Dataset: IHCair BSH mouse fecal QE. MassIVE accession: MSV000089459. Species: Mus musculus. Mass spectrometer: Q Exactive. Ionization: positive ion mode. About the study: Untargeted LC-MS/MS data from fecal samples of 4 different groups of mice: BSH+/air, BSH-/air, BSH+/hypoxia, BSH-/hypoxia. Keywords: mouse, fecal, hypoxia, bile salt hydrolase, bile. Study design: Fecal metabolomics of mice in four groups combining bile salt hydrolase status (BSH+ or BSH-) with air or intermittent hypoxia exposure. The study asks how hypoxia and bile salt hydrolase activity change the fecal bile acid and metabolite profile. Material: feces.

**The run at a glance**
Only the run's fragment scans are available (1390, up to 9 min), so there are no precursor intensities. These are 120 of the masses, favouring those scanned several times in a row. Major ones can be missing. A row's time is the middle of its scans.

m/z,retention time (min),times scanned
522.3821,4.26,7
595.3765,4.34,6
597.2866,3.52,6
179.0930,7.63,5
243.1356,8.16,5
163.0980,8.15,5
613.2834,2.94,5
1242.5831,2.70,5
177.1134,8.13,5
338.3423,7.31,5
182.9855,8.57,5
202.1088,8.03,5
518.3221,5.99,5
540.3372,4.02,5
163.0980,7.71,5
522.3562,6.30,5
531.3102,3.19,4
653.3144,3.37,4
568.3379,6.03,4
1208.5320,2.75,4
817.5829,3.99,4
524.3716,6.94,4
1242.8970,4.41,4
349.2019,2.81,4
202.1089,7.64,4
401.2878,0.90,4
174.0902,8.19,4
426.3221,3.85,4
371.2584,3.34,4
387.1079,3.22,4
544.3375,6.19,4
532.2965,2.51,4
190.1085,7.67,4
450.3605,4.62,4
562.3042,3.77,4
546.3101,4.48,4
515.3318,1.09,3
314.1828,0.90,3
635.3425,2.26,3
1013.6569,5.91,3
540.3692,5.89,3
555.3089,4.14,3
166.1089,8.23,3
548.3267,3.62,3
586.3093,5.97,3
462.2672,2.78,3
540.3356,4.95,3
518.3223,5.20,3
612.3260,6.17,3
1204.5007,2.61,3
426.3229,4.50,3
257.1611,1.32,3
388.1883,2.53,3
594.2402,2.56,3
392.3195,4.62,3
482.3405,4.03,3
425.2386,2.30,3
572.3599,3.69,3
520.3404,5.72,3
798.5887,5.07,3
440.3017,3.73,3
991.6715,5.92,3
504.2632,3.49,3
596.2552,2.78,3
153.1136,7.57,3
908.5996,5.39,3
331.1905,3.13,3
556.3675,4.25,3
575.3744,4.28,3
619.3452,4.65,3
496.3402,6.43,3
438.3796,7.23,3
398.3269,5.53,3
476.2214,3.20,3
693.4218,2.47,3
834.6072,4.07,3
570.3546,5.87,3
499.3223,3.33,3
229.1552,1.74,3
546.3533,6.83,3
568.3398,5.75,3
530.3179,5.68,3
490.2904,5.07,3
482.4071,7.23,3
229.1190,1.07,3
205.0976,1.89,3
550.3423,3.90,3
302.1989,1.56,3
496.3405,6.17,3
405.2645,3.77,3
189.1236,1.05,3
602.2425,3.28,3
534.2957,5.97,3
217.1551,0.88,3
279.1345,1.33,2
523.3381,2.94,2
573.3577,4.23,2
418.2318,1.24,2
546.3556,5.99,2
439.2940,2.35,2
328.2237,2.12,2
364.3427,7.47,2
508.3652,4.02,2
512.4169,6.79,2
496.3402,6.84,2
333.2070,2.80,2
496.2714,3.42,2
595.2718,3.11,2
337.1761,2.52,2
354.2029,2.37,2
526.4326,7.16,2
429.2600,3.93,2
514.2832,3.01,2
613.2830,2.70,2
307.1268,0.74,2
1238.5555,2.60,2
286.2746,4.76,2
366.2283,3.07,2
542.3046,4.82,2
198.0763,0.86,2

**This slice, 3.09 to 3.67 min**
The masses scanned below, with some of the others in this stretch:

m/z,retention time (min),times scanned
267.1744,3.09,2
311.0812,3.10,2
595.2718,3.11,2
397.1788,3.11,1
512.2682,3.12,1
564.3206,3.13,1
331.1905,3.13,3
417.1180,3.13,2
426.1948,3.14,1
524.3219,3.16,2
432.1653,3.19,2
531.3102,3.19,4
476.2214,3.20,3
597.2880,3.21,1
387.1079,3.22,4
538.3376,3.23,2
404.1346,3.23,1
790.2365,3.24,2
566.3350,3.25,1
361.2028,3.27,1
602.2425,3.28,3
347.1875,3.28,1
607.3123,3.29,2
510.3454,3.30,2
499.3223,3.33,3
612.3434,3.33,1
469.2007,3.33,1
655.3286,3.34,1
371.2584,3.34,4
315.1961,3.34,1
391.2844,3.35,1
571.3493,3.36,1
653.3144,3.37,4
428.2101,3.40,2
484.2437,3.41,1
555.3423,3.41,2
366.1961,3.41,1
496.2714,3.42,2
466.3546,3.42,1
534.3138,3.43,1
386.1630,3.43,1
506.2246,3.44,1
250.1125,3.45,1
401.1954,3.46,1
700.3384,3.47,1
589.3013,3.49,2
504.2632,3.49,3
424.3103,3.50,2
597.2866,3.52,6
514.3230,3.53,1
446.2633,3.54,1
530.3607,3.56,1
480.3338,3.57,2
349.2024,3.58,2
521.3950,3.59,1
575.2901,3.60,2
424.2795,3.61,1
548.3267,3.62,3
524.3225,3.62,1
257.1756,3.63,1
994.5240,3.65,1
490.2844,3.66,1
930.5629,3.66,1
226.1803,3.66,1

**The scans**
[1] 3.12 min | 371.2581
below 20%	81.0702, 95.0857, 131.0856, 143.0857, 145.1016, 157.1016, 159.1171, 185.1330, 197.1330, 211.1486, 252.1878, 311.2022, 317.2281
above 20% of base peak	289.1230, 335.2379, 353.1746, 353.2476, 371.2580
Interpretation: C24H35O3+; most likely C24H38O5 as [M+H-2H2O]+. No structure assigned. Class: Steroids and steroid derivatives.
Chance of each structure for C24H38O5 [M+H-2H2O]+:
  CC(CCC(=O)O)C1CCC2C3C(=CC(O)C12C)C1(C)CCC(O)CC1CC3O, p=0.12
  CC(CCC(=O)O)C1CCC2C3C(=O)C(O)C4CC(O)CCC4(C)C3CCC12C, p=0.10
  CC(CCC(=O)O)C1CCC2C3C(O)C=C4CC(O)CCC4(C)C3C(O)CC12C, p=0.03
  not listed, p=0.75
Annotated peaks:
  m/z 371.2580 C24H35O3+ precursor
  m/z 353.2476 C24H33O2+ (H2O lost)
  m/z 335.2379 C24H31O+ (2 H2O lost)
  m/z 317.2281 C24H29+ (3 H2O lost)
  m/z 311.2022 C21H27O2+ (C3H8O lost)
  m/z 211.1486 C16H19+
  m/z 197.1330 C15H17+
  m/z 185.1330 C14H17+
  m/z 159.1171 C12H15+
  m/z 157.1016 C12H13+
  m/z 145.1016 C11H13+
  m/z 143.0857 C11H11+
  m/z 131.0856 C10H11+
  m/z 95.0857 C7H11+
  m/z 81.0702 C6H9+

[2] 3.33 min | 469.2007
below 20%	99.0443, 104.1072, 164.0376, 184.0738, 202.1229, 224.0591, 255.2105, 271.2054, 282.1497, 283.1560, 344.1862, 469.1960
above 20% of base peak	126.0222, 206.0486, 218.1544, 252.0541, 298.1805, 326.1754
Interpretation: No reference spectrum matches. Formula candidates: C22H33N2O7S+, score 0.71. Top candidate: [M+H]+ of C22H32N2O7S. If C22H33N2O7S+: fragment formulas: 344.1862 C20H26NO4+, 326.1754 C20H24NO3+, 298.1805 C19H24NO2+, 282.1497 C18H20NO2+, 252.0541 C8H14NO6S+, 224.0591 C7H14NO5S+, 218.1544 C14H20NO+, 206.0486 C7H12NO4S+, 202.1229 C13H16NO+, 164.0376 C5H10NO3S+, 126.0222 C2H8NO3S+, 99.0443 C5H7O2+.

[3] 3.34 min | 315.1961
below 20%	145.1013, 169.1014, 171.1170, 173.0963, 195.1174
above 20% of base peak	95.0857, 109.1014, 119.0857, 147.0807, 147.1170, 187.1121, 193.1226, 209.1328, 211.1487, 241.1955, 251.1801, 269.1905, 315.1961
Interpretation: Composition C20H27O3+; not identified further.
Annotated peaks:
  m/z 315.1961 C20H27O3+ precursor
  m/z 269.1905 C19H25O+ (CH2O2 lost)
  m/z 251.1801 C19H23+ (CH2O2 + H2O lost)
  m/z 241.1955 C18H25+ (C2H2O3 lost)
  m/z 211.1487 C16H19+
  m/z 209.1328 C16H17+
  m/z 195.1174 C15H15+
  m/z 193.1226 C12H17O2+
  m/z 187.1121 C13H15O+
  m/z 173.0963 C12H13O+
  m/z 171.1170 C13H15+
  m/z 169.1014 C13H13+
  m/z 147.1170 C11H15+
  m/z 147.0807 C10H11O+
  m/z 145.1013 C11H13+
  m/z 119.0857 C9H11+
  m/z 109.1014 C8H13+
  m/z 95.0857 C7H11+

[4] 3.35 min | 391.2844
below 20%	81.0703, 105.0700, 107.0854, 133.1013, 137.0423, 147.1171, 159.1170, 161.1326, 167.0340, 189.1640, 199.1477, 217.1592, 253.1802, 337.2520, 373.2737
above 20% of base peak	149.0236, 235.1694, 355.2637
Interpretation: Composition C24H39O4+; not identified further. Class: Steroids and steroid derivatives.
Annotated peaks:
  m/z 373.2737 C24H37O3+ (H2O lost)
  m/z 355.2637 C24H35O2+ (2 H2O lost)
  m/z 337.2520 C24H33O+ (3 H2O lost)
  m/z 253.1802 C15H25O3+
  m/z 235.1694 C15H23O2+
  m/z 217.1592 C15H21O+
  m/z 199.1477 C15H19+
  m/z 189.1640 C14H21+
  m/z 167.0340 C8H7O4+
  m/z 161.1326 C12H17+
  m/z 159.1170 C12H15+
  m/z 149.0236 C8H5O3+
  m/z 147.1171 C11H15+
  m/z 133.1013 C10H13+
  m/z 107.0854 C8H11+
  m/z 105.0700 C8H9+
  m/z 81.0703 C6H9+

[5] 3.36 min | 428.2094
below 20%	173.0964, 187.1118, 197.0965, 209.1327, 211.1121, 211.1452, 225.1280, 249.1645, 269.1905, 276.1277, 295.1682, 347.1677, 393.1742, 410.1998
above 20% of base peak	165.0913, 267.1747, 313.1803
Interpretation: Best ion formula, uncertain: C21H34NO6S+. A better scan would help confirm this.
Annotated peaks:
  m/z 393.1742 C21H29O5S+ (H2O + NH3 lost)
  m/z 313.1803 C20H25O3+
  m/z 269.1905 C19H25O+
  m/z 267.1747 C19H23O+
  m/z 249.1645 C19H21+
  m/z 211.1121 C15H15O+
  m/z 209.1327 C16H17+
  m/z 165.0913 C10H13O2+

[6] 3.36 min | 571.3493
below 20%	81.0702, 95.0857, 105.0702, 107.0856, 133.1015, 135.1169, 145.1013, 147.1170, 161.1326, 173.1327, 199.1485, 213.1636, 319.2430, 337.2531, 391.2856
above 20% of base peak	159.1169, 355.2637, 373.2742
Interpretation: C30H51O10+; most likely C30H50O10 as [M+H]+. No structure assigned. Some main peaks are unassigned, so the spectrum may be mixed.

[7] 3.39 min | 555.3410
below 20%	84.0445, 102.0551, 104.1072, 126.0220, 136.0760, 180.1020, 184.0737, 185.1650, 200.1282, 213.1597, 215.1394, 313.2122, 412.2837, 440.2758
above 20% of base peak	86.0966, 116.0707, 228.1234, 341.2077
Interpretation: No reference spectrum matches. Formula candidates: C30H48N2NaO6+, score 0.09. Small ions: 116.0707 C5H10NO2+, 102.0551 C4H8NO2+, 86.0966 C5H12N+, 84.0445 C4H6NO+.

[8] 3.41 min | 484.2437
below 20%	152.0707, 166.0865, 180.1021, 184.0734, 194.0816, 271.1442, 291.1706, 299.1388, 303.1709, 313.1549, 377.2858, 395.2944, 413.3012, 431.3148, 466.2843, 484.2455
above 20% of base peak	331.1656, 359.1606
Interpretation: C26H34N3O6+; most likely C26H33N3O6 as [M+H]+. No structure assigned. Class: Tetrapyrroles and derivatives.
Annotated peaks:
  m/z 484.2455 C26H34N3O6+ precursor
  m/z 359.1606 C19H23N2O5+
  m/z 331.1656 C18H23N2O4+
  m/z 303.1709 C17H23N2O3+
  m/z 271.1442 C16H19N2O2+
  m/z 194.0816 C10H12NO3+
  m/z 180.1021 C10H14NO2+
  m/z 166.0865 C9H12NO2+
  m/z 152.0707 C8H10NO2+

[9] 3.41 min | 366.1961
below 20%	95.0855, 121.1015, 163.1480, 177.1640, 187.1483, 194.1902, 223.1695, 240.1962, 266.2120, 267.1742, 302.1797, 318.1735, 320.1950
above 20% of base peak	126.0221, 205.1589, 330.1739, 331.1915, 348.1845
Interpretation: C16H32NO6S+; most likely C16H31NO6S as [M+H]+. No structure assigned. Class: Fatty Acyls.
Chance of each structure for C16H31NO6S [M+H]+:
  O=C(O)CCCCCCCCCCCCC(=O)NCCS(=O)(=O)O (in silico), p=0.18
  not listed, p=0.82
Annotated peaks:
  m/z 348.1845 C16H30NO5S+ (H2O lost)
  m/z 330.1739 C16H28NO4S+ (2 H2O lost)
  m/z 318.1735 C15H28NO4S+ (CH4O2 lost)
  m/z 302.1797 C15H28NO3S+ (CH2O2 + H2O lost)
  m/z 266.2120 C16H28NO2+
  m/z 240.1962 C14H26NO2+
  m/z 223.1695 C14H23O2+
  m/z 205.1589 C14H21O+
  m/z 194.1902 C13H24N+
  m/z 187.1483 C14H19+
  m/z 177.1640 C13H21+
  m/z 163.1480 C12H19+
  m/z 126.0221 C2H8NO3S+
  m/z 121.1015 C9H13+
  m/z 95.0855 C7H11+

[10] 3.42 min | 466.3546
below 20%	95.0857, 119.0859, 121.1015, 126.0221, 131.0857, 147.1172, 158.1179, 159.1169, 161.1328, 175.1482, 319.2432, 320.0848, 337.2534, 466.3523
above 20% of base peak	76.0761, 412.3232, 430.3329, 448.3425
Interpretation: [M+H]+ of C27H47NO5; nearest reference CC(O)CNC(=O)CCC(C)C1CCC2C3C(O)CC4CC(O)CCC4(C)C3CC(O)C12C, or a close isomer.
Annotated peaks:
  m/z 466.3523 C27H48NO5+ precursor
  m/z 448.3425 C27H46NO4+ (H2O lost)
  m/z 430.3329 C27H44NO3+ (2 H2O lost)
  m/z 412.3232 C27H42NO2+ (3 H2O lost)
  m/z 337.2534 C24H33O+
  m/z 319.2432 C24H31+
  m/z 161.1328 C12H17+
  m/z 159.1169 C12H15+
  m/z 158.1179 C8H16NO2+
  m/z 147.1172 C11H15+
  m/z 131.0857 C10H11+
  m/z 121.1015 C9H13+
  m/z 119.0859 C9H11+
  m/z 95.0857 C7H11+
  m/z 76.0761 C3H10NO+

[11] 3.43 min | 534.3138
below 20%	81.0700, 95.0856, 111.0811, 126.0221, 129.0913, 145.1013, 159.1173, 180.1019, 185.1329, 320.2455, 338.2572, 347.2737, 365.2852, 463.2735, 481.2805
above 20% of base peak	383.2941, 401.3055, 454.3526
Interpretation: Composition C26H48NO8S+; not identified further.

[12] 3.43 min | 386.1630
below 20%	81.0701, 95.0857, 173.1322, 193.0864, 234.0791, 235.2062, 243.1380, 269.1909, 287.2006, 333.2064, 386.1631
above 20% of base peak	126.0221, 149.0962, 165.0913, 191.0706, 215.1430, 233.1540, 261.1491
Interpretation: C18H28NO6S+; most likely C18H27NO6S as [M+H]+. No structure assigned.
Chance of each structure for C18H27NO6S [M+H]+:
  alpha-CEHC taurine, Cc1c(C)c2c(c(C)c1O)CCC(C)(CCC(=O)NCCS(=O)(=O)O)O2, p=0.32
  not listed, p=0.68
Annotated peaks:
  m/z 386.1631 C18H28NO6S+ precursor
  m/z 261.1491 C16H21O3+
  m/z 243.1380 C16H19O2+
  m/z 235.2062 C16H27O+
  m/z 234.0791 C9H16NO4S+
  m/z 233.1540 C15H21O2+
  m/z 215.1430 C15H19O+
  m/z 193.0864 C11H13O3+
  m/z 191.0706 C11H11O3+
  m/z 173.1322 C13H17+
  m/z 165.0913 C10H13O2+
  m/z 149.0962 C10H13O+
  m/z 126.0221 C2H8NO3S+
  m/z 95.0857 C7H11+
  m/z 81.0701 C6H9+

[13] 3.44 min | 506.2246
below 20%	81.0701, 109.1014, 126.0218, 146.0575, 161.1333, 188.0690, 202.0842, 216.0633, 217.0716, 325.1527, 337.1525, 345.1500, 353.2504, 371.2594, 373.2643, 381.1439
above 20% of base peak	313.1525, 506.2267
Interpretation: Elutes with scan 8, and the two masses fit one molecule, C26H33N3O6, as [M+H]+ there and [M+Na]+ here. That would make the ion C26H33N3NaO6+.
Annotated peaks:
  m/z 506.2267 C26H33N3NaO6+ precursor
  m/z 345.1500 C23H21O3+
  m/z 337.1525 C18H22N2NaO3+
  m/z 325.1527 C17H22N2NaO3+
  m/z 313.1525 C16H22N2NaO3+
  m/z 217.0716 C9H13O6+
  m/z 216.0633 C10H11NNaO3+
  m/z 202.0842 C10H13NNaO2+
  m/z 188.0690 C9H11NNaO2+
  m/z 161.1333 C12H17+
  m/z 146.0575 C7H9NNaO+
  m/z 109.1014 C8H13+
  m/z 81.0701 C6H9+

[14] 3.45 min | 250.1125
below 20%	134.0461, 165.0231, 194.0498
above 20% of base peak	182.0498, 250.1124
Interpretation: Tentatively N-(3-methylbut-2-enyl)-2-methylsulfanyl-7H-purin-6-amine, CSc1nc(NCC=C(C)C)c2[nH]cnc2n1 (C11H15N5S, [M+H]+).
Chance of each structure for C11H15N5S [M+H]+:
  N-(3-methylbut-2-enyl)-2-methylsulfanyl-7H-purin-6-amine, CSc1nc(NCC=C(C)C)c2[nH]cnc2n1, p=0.61
  not listed, p=0.39
Annotated peaks:
  m/z 250.1124 C11H16N5S+ precursor
  m/z 194.0498 C7H8N5S+ (C4H8 lost)
  m/z 182.0498 C6H8N5S+ (C5H8 lost)
  m/z 134.0461 C5H4N5+

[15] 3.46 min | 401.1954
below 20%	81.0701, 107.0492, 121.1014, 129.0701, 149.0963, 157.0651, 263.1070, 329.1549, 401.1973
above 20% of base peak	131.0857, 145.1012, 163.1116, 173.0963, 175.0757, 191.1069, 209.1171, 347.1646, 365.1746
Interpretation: C23H29O6+; most likely C23H28O6 as [M+H]+. No structure assigned.
Annotated peaks:
  m/z 401.1973 C23H29O6+ precursor
  m/z 365.1746 C23H25O4+ (2 H2O lost)
  m/z 347.1646 C23H23O3+ (3 H2O lost)
  m/z 329.1549 C23H21O2+
  m/z 209.1171 C12H17O3+
  m/z 191.1069 C12H15O2+
  m/z 175.0757 C11H11O2+
  m/z 173.0963 C12H13O+
  m/z 163.1116 C11H15O+
  m/z 157.0651 C11H9O+
  m/z 149.0963 C10H13O+
  m/z 145.1012 C11H13+
  m/z 131.0857 C10H11+
  m/z 129.0701 C10H9+
  m/z 121.1014 C9H13+
  m/z 107.0492 C7H7O+
  m/z 81.0701 C6H9+

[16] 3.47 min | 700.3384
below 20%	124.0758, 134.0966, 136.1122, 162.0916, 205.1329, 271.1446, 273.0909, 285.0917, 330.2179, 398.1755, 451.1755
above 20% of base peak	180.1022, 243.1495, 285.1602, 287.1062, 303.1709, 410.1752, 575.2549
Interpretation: C35H50N5O8S+; most likely C35H49N5O8S as [M+H]+. No structure assigned. Class: Tetrapyrroles and derivatives.
Chance of each structure for C35H49N5O8S [M+H]+:
  CCC1=C(C)C(Cc2[nH]c(Cc3[nH]c(CC4NC(=O)C(C)=C4CC)c(C)c3CCC(=O)O)c(CCC(=O)NCCS(=O)(=O)O)c2C)NC1=O (in silico), p=0.06
  CCC1=C(C)C(Cc2[nH]c(Cc3[nH]c(CC4NC(=O)C(C)=C4CC)c(C)c3CCC(=O)NCCS(=O)(=O)O)c(CCC(=O)O)c2C)NC1=O (in silico), p=0.05
  not listed, p=0.89
Annotated peaks:
  m/z 575.2549 C28H39N4O7S+
  m/z 451.1755 C26H27O7+
  m/z 410.1752 C19H28N3O5S+
  m/z 330.2179 C19H28N3O2+
  m/z 303.1709 C17H23N2O3+
  m/z 243.1495 C15H19N2O+
  m/z 180.1022 C10H14NO2+
  m/z 162.0916 C10H12NO+
  m/z 136.1122 C9H14N+
  m/z 134.0966 C9H12N+
  m/z 124.0758 C7H10NO+

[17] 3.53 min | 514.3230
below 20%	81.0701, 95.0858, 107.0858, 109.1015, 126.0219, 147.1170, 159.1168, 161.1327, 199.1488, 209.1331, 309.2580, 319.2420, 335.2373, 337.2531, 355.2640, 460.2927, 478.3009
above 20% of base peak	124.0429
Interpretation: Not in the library, but it fragments like Met-bMCA (CSCCC(NC(=O)CCC(C)C1CCC2C3C(O)C(O)C4CC(O)CCC4(C)C3CCC12C)C(=O)O) offset by -26.0157 = -C2H2. That gives C27H47NO6S ([M+H]+). Likely change: C2H2 fewer. Treat the relationship as a lead only.
Annotated peaks:
  m/z 478.3009 C27H44NO4S+ (2 H2O lost)
  m/z 355.2640 C24H35O2+
  m/z 337.2531 C24H33O+
  m/z 319.2420 C24H31+
  m/z 209.1331 C16H17+
  m/z 199.1488 C15H19+
  m/z 161.1327 C12H17+
  m/z 159.1168 C12H15+
  m/z 147.1170 C11H15+
  m/z 124.0429 C3H10NO2S+
  m/z 109.1015 C8H13+
  m/z 107.0858 C8H11+
  m/z 95.0858 C7H11+
  m/z 81.0701 C6H9+

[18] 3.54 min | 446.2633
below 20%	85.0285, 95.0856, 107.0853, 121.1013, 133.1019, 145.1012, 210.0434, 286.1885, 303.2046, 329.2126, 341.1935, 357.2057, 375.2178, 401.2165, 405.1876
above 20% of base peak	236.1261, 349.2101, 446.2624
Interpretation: C22H37N3NaO5+; most likely C22H37N3O5 as [M+Na]+. No structure assigned.
Annotated peaks:
  m/z 446.2624 C22H37N3NaO5+ precursor
  m/z 349.2101 C17H30N2NaO4+ (C5H7NO lost)
  m/z 329.2126 C21H29O3+
  m/z 303.2046 C16H28N2NaO2+
  m/z 286.1885 C15H25N3NaO+
  m/z 236.1261 C11H19NNaO3+
  m/z 145.1012 C11H13+
  m/z 121.1013 C9H13+
  m/z 107.0853 C8H11+
  m/z 95.0856 C7H11+
  m/z 85.0285 C4H5O2+

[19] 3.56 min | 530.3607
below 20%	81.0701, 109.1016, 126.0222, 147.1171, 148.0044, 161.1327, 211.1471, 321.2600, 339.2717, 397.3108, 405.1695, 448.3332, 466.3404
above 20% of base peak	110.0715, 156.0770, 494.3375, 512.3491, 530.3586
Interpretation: [M+H]+, C30H47N3O5, CC(CCC(=O)NC(Cc1c[nH]cn1)C(=O)O)C1CCC2C3CCC4CC(O)CCC4(C)C3CC(O)C12C, His-DCA [level 2] The isomer His-CDCA (CC(CCC(=O)NC(Cc1c[nH]cn1)C(=O)O)C1CCC2C3C(O)CC4CC(O)CCC4(C)C3CCC12C) fits about as well.
Annotated peaks:
  m/z 530.3586 C30H48N3O5+ precursor
  m/z 512.3491 C30H46N3O4+ (H2O lost)
  m/z 494.3375 C30H44N3O3+ (2 H2O lost)
  m/z 448.3332 C29H42N3O+
  m/z 161.1327 C12H17+
  m/z 156.0770 C6H10N3O2+
  m/z 147.1171 C11H15+
  m/z 110.0715 C5H8N3+
  m/z 109.1016 C8H13+
  m/z 81.0701 C6H9+

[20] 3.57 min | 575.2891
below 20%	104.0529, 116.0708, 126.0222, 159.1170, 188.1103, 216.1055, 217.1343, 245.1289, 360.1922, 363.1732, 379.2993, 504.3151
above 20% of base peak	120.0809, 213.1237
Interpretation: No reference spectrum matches. No confident formula. Small ions: 120.0809 C8H10N+, 116.0708 C5H10NO2+. Commonly read as 120.0809 (phenylalanine immonium), though other structures fit.

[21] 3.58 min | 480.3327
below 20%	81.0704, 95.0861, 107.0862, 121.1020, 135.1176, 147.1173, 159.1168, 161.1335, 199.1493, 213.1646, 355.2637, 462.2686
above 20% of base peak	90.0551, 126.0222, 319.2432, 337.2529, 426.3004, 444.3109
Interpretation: C27H46NO6+; most likely C27H45NO6 as [M+H]+. No structure assigned. Class: Steroids and steroid derivatives.
Annotated peaks:
  m/z 444.3109 C27H42NO4+ (2 H2O lost)
  m/z 426.3004 C27H40NO3+ (3 H2O lost)
  m/z 355.2637 C24H35O2+
  m/z 337.2529 C24H33O+
  m/z 319.2432 C24H31+
  m/z 213.1646 C16H21+
  m/z 199.1493 C15H19+
  m/z 161.1335 C12H17+
  m/z 159.1168 C12H15+
  m/z 147.1173 C11H15+
  m/z 135.1176 C10H15+
  m/z 121.1020 C9H13+
  m/z 107.0862 C8H11+
  m/z 95.0861 C7H11+
  m/z 90.0551 C3H8NO2+
  m/z 81.0704 C6H9+

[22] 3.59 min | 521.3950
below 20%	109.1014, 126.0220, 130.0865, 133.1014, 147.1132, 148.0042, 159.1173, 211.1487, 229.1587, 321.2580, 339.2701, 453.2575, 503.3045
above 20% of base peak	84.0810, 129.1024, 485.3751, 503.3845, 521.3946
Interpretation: C30H53N2O5+; most likely C30H52N2O5 as [M+H]+. No structure assigned. Class: Steroids and steroid derivatives.
Annotated peaks:
  m/z 521.3946 C30H53N2O5+ precursor
  m/z 503.3845 C30H51N2O4+ (H2O lost)
  m/z 485.3751 C30H49N2O3+ (2 H2O lost)
  m/z 229.1587 C16H21O+
  m/z 211.1487 C16H19+
  m/z 159.1173 C12H15+
  m/z 147.1132 C6H15N2O2+
  m/z 133.1014 C10H13+
  m/z 130.0865 C6H12NO2+
  m/z 129.1024 C6H13N2O+
  m/z 109.1014 C8H13+
  m/z 84.0810 C5H10N+

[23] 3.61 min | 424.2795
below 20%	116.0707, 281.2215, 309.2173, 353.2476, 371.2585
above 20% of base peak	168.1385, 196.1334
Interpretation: C22H38N3O5+; most likely C22H37N3O5 as [M+H]+. No structure assigned.
Annotated peaks:
  m/z 309.2173 C17H29N2O3+
  m/z 196.1334 C11H18NO2+
  m/z 168.1385 C10H18NO+
  m/z 116.0707 C5H10NO2+

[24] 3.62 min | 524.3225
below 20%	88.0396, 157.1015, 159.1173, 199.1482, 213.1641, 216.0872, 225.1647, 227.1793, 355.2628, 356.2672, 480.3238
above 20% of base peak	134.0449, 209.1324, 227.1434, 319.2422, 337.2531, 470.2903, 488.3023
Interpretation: C28H46NO8+; most likely C28H45NO8 as [M+H]+. No structure assigned. Class: Steroids and steroid derivatives.
Annotated peaks:
  m/z 488.3023 C28H42NO6+ (2 H2O lost)
  m/z 470.2903 C28H40NO5+ (3 H2O lost)
  m/z 355.2628 C24H35O2+
  m/z 227.1793 C17H23+
  m/z 227.1434 C16H19O+
  m/z 225.1647 C17H21+
  m/z 216.0872 C9H14NO5+
  m/z 213.1641 C16H21+
  m/z 209.1324 C16H17+
  m/z 199.1482 C15H19+
  m/z 159.1173 C12H15+
  m/z 157.1015 C12H13+
  m/z 134.0449 C4H8NO4+
  m/z 88.0396 C3H6NO2+

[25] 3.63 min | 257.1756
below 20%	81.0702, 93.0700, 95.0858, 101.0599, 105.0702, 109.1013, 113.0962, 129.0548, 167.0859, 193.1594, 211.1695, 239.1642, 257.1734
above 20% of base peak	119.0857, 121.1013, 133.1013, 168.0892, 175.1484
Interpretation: C14H25O4+; most likely C14H24O4 as [M+H]+. No structure assigned.
Annotated peaks:
  m/z 257.1734 C14H25O4+ precursor
  m/z 239.1642 C14H23O3+ (H2O lost)
  m/z 211.1695 C13H23O2+ (CH2O2 lost)
  m/z 193.1594 C13H21O+ (CH2O2 + H2O lost)
  m/z 175.1484 C13H19+
  m/z 133.1013 C10H13+
  m/z 129.0548 C6H9O3+
  m/z 121.1013 C9H13+
  m/z 119.0857 C9H11+
  m/z 113.0962 C7H13O+
  m/z 109.1013 C8H13+
  m/z 105.0702 C8H9+
  m/z 101.0599 C5H9O2+
  m/z 95.0858 C7H11+
  m/z 93.0700 C7H9+
  m/z 81.0702 C6H9+

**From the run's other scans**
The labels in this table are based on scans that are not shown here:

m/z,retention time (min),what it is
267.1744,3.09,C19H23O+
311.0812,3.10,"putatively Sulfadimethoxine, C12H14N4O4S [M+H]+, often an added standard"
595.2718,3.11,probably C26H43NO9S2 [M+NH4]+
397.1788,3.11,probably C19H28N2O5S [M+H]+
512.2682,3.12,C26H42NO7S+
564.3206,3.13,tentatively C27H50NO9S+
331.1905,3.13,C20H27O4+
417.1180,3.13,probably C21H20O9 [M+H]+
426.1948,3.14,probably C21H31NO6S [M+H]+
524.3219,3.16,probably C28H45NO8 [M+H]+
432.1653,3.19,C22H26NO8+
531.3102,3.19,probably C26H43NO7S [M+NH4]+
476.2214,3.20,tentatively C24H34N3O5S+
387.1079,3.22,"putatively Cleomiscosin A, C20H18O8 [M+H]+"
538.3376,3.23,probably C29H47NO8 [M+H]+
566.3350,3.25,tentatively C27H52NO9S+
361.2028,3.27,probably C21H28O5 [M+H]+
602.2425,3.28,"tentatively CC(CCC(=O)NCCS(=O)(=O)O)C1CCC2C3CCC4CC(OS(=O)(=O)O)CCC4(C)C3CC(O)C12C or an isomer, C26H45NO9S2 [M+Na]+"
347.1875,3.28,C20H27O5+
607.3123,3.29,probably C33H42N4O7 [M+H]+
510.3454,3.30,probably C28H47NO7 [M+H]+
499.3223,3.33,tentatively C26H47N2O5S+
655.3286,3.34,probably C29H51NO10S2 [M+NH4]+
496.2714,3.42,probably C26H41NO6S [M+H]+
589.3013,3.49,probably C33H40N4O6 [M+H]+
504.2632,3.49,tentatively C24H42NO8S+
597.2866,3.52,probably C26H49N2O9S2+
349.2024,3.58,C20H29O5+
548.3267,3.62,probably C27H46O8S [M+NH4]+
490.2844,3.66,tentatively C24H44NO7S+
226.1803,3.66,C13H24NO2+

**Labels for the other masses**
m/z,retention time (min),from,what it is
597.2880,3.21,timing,probably [M+NH4]+ of the molecule that gives 602.2425 (C26H45NO9S2)
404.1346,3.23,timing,probably [M+NH4]+ of the molecule that gives 387.1079 (putatively Cleomiscosin A)
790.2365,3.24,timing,probably [2M+NH4]+ of the molecule that gives 387.1079 (putatively Cleomiscosin A)
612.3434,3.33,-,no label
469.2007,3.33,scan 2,no label
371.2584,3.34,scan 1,probably C24H38O5 [M+H-2H2O]+
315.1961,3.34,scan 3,C20H27O3+
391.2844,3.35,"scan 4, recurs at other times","C24H39O4+ (perhaps background, or a peak's tail)"
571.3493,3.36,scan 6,probably C30H50O10 [M+H]+ (the spectrum may be mixed)
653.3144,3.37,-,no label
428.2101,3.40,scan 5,tentatively C21H34NO6S+
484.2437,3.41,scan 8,probably C26H33N3O6 [M+H]+
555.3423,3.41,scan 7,no label
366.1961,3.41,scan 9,probably C16H31NO6S [M+H]+
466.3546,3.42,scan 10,"tentatively CC(O)CNC(=O)CCC(C)C1CCC2C3C(O)CC4CC(O)CCC4(C)C3CC(O)C12C or an isomer, C27H47NO5 [M+H]+"
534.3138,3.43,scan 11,probably C26H48NO8S+
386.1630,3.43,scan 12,probably C18H27NO6S [M+H]+
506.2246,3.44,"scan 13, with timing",probably [M+Na]+ of the molecule that gives 484.2437 (C26H33N3O6)
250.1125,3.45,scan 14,"tentatively N-(3-methylbut-2-enyl)-2-methylsulfanyl-7H-purin-6-amine, C11H15N5S [M+H]+"
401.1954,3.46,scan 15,probably C23H28O6 [M+H]+
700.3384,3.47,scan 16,probably C35H49N5O8S [M+H]+
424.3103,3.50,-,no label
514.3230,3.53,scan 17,probably C27H47NO6S [M+H]+
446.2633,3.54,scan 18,probably C22H37N3O5 [M+Na]+
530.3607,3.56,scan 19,"putatively His-DCA or an isomer, C30H47N3O5 [M+H]+"
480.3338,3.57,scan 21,probably C27H45NO6 [M+H]+
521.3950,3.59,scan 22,probably C30H52N2O5 [M+H]+
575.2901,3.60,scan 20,no label
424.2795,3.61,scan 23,probably C22H37N3O5 [M+H]+
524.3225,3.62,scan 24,probably C28H45NO8 [M+H]+
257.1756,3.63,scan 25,probably C14H24O4 [M+H]+
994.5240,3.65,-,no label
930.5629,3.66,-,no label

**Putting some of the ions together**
- At 3.22 min, 3 masses probably come from one molecule, putatively Cleomiscosin A (C20H18O8): 387.1079 [M+H]+, 404.1346 [M+NH4]+ and 790.2365 [2M+NH4]+.
- At 3.28 min, 2 masses probably come from one molecule, tentatively CC(CCC(=O)NCCS(=O)(=O)O)C1CCC2C3CCC4CC(OS(=O)(=O)O)CCC4(C)C3CC(O)C12C or an isomer (C26H45NO9S2): 602.2425 [M+Na]+ and 597.2880 [M+NH4]+.
- At 3.41 min, 2 masses probably come from one molecule, C26H33N3O6: 484.2437 [M+H]+ and 506.2246 [M+Na]+.